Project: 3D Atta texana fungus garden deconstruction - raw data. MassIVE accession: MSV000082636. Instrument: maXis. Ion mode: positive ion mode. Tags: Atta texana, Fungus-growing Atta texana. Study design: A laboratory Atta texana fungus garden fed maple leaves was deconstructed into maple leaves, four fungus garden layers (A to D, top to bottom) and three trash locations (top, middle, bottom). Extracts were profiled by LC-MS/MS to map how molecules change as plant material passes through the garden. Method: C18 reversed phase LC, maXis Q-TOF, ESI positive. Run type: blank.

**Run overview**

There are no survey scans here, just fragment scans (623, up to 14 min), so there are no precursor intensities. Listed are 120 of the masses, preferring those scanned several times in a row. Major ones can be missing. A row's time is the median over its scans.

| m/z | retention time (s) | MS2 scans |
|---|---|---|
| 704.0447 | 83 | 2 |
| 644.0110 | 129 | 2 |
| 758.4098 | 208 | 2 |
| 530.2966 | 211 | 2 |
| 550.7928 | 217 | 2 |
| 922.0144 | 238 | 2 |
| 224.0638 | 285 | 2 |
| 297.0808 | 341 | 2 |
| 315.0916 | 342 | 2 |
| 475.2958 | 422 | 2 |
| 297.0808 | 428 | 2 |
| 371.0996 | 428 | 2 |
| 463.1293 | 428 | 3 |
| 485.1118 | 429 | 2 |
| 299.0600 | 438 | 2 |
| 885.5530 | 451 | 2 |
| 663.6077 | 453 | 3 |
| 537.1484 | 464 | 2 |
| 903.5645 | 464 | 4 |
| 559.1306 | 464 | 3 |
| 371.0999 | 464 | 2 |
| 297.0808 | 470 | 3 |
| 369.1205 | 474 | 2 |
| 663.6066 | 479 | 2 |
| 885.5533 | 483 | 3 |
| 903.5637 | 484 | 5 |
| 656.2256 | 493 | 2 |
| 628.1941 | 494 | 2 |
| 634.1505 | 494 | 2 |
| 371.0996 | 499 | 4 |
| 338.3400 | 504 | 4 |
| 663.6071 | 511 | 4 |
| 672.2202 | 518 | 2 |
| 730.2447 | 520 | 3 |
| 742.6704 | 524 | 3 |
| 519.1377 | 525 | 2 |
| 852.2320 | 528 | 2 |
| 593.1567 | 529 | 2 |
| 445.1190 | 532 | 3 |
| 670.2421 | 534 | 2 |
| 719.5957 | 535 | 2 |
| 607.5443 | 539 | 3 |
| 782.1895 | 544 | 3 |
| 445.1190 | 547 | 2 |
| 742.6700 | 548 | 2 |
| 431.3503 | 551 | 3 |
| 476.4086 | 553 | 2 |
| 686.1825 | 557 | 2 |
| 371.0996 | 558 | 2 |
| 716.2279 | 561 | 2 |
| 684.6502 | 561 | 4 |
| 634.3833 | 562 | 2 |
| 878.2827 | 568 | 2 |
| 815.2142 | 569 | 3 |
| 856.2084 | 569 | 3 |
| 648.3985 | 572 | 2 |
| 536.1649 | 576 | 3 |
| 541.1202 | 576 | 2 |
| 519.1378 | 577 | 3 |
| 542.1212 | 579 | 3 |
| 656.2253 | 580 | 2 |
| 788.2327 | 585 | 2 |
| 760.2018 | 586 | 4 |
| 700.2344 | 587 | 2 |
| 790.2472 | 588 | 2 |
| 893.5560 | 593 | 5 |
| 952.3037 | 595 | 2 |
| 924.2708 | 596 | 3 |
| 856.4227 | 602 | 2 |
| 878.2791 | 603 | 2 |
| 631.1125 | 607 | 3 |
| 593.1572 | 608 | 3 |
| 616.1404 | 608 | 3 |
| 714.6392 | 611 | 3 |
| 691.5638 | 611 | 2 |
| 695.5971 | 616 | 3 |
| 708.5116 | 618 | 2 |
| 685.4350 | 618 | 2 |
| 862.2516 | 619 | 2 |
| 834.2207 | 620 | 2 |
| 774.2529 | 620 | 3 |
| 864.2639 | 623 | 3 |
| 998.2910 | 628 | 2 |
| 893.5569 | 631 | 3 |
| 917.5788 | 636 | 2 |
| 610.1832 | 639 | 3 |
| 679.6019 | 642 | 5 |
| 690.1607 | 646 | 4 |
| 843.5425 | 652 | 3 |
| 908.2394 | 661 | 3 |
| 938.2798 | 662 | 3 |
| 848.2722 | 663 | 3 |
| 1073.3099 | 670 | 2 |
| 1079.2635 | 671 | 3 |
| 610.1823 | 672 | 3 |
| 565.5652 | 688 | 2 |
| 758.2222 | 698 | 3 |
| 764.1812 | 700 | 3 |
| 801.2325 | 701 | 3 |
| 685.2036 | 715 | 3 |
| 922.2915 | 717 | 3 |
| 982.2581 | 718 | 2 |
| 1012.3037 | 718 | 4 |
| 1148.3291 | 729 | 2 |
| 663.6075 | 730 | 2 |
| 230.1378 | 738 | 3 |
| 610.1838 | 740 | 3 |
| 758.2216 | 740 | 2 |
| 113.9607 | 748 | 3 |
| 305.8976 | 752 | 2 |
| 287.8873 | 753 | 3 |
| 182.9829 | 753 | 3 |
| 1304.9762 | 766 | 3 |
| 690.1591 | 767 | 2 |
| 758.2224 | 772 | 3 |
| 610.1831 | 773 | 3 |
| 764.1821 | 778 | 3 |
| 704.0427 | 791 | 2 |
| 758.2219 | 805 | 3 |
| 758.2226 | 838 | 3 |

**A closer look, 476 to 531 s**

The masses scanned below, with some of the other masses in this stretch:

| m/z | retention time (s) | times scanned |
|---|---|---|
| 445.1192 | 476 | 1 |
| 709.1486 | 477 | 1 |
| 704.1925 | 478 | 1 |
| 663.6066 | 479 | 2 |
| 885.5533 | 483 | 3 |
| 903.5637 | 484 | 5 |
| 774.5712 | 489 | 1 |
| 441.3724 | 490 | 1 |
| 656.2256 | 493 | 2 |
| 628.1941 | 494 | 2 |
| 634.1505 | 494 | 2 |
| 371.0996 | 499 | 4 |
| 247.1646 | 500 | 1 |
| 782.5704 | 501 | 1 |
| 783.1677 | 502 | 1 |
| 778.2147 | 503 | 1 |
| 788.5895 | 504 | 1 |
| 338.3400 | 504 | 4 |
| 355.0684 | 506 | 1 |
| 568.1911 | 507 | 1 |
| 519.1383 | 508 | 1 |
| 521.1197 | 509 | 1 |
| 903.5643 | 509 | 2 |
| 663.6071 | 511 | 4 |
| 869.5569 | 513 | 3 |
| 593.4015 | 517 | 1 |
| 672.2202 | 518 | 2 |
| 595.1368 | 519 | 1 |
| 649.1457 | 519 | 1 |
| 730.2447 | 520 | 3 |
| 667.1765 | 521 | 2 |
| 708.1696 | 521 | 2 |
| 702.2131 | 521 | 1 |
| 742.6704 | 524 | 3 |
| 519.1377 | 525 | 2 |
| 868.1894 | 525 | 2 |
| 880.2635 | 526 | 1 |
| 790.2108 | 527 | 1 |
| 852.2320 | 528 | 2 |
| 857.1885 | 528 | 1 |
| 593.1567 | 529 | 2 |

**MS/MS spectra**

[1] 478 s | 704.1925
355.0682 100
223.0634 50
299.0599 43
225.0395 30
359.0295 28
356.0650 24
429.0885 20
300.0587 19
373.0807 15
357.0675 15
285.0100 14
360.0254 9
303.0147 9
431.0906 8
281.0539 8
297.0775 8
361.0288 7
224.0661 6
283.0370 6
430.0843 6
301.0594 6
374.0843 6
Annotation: Likely siloxane background ion.

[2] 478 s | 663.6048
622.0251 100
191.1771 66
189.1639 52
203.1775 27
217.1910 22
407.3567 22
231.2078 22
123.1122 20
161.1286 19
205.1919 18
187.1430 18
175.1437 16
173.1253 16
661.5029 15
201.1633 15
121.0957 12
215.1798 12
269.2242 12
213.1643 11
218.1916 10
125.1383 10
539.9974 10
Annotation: Ion formula C46H79O2+; adduct and structure open. A better scan would help confirm this. Some main peaks are unassigned, so the spectrum may be mixed.

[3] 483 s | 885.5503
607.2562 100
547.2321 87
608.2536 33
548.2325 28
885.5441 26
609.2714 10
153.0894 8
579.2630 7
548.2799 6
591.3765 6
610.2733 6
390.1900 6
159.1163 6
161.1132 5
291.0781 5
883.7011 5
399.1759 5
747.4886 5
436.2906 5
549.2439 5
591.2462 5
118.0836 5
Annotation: C55H73N4O6+; most likely C55H72N4O6 as [M+H]+. No structure assigned. Likely class: Tetrapyrroles and derivatives.
Fragment ions: 885.5441 = precursor; 747.4886 = C52H63N2O2+; 609.2714 = C35H37N4O6+; 607.2562 = C35H35N4O6+; 591.3765 = C36H51N2O5+; 591.2462 = C36H35N2O6+; 548.2799 = C36H38NO4+; 547.2321 = C33H31N4O4+; 399.1759 = C30H23O+; 390.1900 = C21H28NO6+; 159.1163 = C12H15+

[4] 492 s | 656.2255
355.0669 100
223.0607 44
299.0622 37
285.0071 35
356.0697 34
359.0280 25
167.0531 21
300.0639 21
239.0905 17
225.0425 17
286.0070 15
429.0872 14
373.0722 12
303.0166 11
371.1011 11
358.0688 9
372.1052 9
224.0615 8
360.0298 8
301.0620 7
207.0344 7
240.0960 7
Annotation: Likely siloxane background ion.

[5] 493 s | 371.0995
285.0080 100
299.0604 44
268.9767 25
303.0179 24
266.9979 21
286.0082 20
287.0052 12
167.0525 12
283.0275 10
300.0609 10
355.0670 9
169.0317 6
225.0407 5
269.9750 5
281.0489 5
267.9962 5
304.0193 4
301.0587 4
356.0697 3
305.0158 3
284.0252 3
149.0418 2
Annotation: Likely siloxane background ion.

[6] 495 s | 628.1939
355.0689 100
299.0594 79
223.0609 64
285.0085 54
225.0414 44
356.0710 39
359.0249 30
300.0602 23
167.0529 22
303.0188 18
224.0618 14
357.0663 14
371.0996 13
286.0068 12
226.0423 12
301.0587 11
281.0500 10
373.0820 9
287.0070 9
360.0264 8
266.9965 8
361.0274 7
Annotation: Likely siloxane background ion.

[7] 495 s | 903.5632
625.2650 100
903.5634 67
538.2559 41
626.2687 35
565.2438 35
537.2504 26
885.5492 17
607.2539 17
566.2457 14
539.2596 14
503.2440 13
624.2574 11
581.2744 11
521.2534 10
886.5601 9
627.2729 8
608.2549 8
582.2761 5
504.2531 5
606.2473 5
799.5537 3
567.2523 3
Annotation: Ion formula probably C55H75N4O7+. A better scan would help confirm this.
Fragment ions: 903.5634 = precursor; 885.5492 = C55H73N4O6+ (loss of H2O); 625.2650 = C35H37N4O7+; 624.2574 = C35H36N4O7+•; 607.2539 = C35H35N4O6+; 606.2473 = C37H36NO7+; 581.2744 = C34H37N4O5+; 565.2438 = C33H33N4O5+; 537.2504 = C32H33N4O4+; 504.2531 = C34H34NO3+

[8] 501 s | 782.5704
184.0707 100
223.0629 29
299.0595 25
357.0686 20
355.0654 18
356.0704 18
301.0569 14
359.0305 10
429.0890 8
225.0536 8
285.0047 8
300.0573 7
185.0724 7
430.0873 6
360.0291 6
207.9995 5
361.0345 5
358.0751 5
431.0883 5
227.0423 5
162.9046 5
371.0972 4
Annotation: Ion formula probably C44H81NO8P+.

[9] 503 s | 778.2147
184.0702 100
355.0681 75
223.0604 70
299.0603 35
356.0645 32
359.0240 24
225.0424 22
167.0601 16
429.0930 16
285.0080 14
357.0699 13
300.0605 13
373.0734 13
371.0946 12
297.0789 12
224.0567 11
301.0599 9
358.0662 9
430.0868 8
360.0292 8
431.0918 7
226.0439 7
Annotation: Likely siloxane background ion.

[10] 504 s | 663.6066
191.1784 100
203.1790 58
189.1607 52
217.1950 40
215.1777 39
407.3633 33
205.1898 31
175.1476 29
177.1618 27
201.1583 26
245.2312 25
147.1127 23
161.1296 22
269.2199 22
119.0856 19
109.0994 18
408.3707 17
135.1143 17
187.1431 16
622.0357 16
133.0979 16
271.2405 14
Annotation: Ion formula probably C46H79O2+. A better scan would help confirm this. Some main peaks are unassigned, so the spectrum may be mixed.

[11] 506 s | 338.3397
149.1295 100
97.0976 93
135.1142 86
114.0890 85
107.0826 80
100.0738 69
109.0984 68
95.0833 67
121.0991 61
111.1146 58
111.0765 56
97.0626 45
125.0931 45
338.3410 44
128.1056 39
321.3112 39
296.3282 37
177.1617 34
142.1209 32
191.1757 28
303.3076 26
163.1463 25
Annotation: Ion formula probably C22H44NO+. A better scan would help confirm this. Some main peaks are unassigned, so the spectrum may be mixed.

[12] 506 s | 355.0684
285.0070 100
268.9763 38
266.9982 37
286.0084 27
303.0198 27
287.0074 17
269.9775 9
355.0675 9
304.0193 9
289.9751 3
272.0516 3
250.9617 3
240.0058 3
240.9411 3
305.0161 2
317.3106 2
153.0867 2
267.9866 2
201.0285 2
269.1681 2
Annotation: Likely siloxane background ion.

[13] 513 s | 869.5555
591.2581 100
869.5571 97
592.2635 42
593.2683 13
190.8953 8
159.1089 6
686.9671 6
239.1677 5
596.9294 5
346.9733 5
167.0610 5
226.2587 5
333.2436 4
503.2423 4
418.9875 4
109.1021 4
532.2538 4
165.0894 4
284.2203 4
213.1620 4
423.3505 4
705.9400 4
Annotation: Ion formula probably C55H73N4O5+. A better scan would help confirm this.
Fragment ions: 869.5571 = precursor; 591.2581 = C35H35N4O5+; 503.2423 = C32H31N4O2+; 333.2436 = C21H33O3+; 109.1021 = C8H13+
Candidates for C55H72N4O5 [M+H]+, with the chance of each: C=Cc1c(C)c2cc3nc(c4c5[nH]c(cc6nc(cc1[nH]2)C(C)=C6CC)c(C)c5C(=O)C4C(=O)OC)C(CCC(=O)OCC=C(C)CCCC(C)CCCC(C)CCCC(C)C)=C3C, p=12%; C=CC1=C(C)c2cc3[nH]c(cc4nc(c5c6[nH]c(cc1n2)c(C)c6C(=O)C5C(=O)OC)C(CCC(=O)OCC=C(C)CCCC(C)CCCC(C)CCCC(C)C)C4C)c(C)c3C=C, p=7%; C=CC1=C(C)c2cc3[nH]c(c4c5[nH]c(cc6nc(cc1n2)C(C)=C6C=C)c(C)c5C(O)=C4C(=O)OC)C(CCC(=O)OCC=C(C)CCCC(C)CCCC(C)CCCC(C)C)C3C, p=7%; C=CC1=C(C)c2cc3[nH]c(c(CCC(=O)OCC=C(C)CCCC(C)CCCC(C)CCCC(C)C)c3C)c3c4nc(cc5[nH]c(cc1n2)c(C)c5CC)C(C)=C4C(=O)C3C(=O)OC, p=3%; C=CC1=C(C)c2cc3[nH]c(cc4nc(c5c6[nH]c(cc1n2)c(C)c6C(O)=C5C(=O)OC)C(CCC(=O)OCC=C(C)CCCC(C)CCCC(C)CCCC(C)C)C4C)c(C)c3C=C, p=3%; not listed, p=68%

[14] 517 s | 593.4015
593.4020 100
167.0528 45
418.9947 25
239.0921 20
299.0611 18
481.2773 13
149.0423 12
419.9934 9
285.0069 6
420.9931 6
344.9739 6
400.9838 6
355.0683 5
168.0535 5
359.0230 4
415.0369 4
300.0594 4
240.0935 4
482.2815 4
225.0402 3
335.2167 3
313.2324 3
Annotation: Likely siloxane background ion.

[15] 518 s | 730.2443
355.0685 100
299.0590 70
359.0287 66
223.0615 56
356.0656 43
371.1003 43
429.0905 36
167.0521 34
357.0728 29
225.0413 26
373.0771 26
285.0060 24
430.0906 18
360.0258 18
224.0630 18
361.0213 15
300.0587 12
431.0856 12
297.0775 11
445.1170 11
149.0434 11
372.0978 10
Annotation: Likely siloxane background ion.

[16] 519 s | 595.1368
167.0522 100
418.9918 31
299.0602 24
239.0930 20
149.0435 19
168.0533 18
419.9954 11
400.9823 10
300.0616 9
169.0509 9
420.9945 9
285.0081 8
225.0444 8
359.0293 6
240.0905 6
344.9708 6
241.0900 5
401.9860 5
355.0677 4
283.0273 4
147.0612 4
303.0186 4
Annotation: Likely siloxane background ion.

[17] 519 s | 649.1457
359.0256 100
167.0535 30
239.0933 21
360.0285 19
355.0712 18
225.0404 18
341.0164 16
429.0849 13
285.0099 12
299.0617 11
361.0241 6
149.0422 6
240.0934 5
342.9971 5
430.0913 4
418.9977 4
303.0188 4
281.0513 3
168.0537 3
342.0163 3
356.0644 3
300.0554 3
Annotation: Likely siloxane background ion.

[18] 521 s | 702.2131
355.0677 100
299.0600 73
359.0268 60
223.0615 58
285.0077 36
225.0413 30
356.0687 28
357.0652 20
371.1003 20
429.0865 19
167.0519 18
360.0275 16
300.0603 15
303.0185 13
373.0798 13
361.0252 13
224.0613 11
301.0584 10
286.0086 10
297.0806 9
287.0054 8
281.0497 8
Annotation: Likely siloxane background ion.

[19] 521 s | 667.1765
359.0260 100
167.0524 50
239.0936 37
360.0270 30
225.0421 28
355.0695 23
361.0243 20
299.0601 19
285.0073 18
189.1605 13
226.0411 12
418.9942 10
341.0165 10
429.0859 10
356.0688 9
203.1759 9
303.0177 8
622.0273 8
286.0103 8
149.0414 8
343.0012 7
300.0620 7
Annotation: Likely siloxane background ion.

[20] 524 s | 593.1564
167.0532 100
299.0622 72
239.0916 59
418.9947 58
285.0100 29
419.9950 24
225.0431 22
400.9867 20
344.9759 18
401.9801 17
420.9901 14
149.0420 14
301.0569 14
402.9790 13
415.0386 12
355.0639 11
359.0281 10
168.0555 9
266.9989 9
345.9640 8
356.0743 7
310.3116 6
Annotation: Likely siloxane background ion.

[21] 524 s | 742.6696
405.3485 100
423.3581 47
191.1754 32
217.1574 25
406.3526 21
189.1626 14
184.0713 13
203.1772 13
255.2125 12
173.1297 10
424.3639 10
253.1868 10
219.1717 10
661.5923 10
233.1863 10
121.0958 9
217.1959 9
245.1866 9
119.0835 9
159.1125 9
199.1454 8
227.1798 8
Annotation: Ion formula C48H88NO4+; adduct and structure open. A better scan would help confirm this.

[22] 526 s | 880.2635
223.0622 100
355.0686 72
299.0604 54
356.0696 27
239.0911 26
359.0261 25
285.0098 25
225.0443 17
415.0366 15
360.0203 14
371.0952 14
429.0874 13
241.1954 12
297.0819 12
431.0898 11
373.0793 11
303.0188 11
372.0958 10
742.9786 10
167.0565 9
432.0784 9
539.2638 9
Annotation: Likely siloxane background ion. A better scan would help confirm this.

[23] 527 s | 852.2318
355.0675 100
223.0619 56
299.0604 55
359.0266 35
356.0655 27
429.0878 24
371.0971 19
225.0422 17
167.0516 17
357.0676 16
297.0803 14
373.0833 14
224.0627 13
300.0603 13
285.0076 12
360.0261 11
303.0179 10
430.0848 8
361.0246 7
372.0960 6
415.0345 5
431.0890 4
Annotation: Likely siloxane background ion.

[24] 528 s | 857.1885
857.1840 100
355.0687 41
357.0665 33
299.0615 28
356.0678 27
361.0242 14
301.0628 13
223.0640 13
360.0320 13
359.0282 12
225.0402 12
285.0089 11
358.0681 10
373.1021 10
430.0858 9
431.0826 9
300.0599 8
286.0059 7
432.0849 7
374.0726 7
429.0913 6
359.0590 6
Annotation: Likely siloxane background ion.

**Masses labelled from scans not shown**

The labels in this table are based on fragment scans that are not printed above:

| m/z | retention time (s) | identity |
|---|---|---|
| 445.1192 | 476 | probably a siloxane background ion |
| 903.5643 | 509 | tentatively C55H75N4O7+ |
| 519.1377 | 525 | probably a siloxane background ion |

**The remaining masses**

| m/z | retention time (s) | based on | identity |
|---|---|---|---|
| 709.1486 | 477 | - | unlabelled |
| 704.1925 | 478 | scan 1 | probably a siloxane background ion |
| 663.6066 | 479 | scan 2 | probably C46H79O2+ (the spectrum may be mixed) |
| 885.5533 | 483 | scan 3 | probably C55H72N4O6 [M+H]+ |
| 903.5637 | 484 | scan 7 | tentatively C55H75N4O7+ |
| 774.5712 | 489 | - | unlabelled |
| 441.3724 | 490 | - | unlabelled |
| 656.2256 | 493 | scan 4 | probably a siloxane background ion |
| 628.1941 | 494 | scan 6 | probably a siloxane background ion |
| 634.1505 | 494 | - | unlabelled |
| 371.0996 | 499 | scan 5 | probably a siloxane background ion |
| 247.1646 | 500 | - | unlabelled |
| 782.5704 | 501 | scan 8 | tentatively C44H81NO8P+ |
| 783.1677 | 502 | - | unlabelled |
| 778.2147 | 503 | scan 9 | probably a siloxane background ion |
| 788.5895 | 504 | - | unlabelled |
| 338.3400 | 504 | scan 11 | tentatively C22H44NO+ (the spectrum may be mixed) |
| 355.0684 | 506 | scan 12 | probably a siloxane background ion |
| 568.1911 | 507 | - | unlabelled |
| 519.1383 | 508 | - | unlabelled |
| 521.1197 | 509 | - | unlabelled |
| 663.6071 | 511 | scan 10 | tentatively C46H79O2+ (the spectrum may be mixed) |
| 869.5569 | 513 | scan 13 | tentatively C55H73N4O5+ |
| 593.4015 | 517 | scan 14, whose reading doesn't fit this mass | unlabelled |
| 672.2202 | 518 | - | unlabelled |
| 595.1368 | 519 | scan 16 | probably a siloxane background ion |
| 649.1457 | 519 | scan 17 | probably a siloxane background ion |
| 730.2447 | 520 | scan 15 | probably a siloxane background ion |
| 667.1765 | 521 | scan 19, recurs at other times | probably a siloxane background ion (perhaps background, or a peak's tail) |
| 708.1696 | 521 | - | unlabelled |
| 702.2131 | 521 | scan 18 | probably a siloxane background ion |
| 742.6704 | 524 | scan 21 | probably C48H88NO4+ |
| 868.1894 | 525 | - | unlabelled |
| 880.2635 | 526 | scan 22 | probably a siloxane background ion |
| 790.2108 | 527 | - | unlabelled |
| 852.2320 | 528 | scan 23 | probably a siloxane background ion |
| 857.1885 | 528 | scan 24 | probably a siloxane background ion |
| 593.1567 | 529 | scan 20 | probably a siloxane background ion |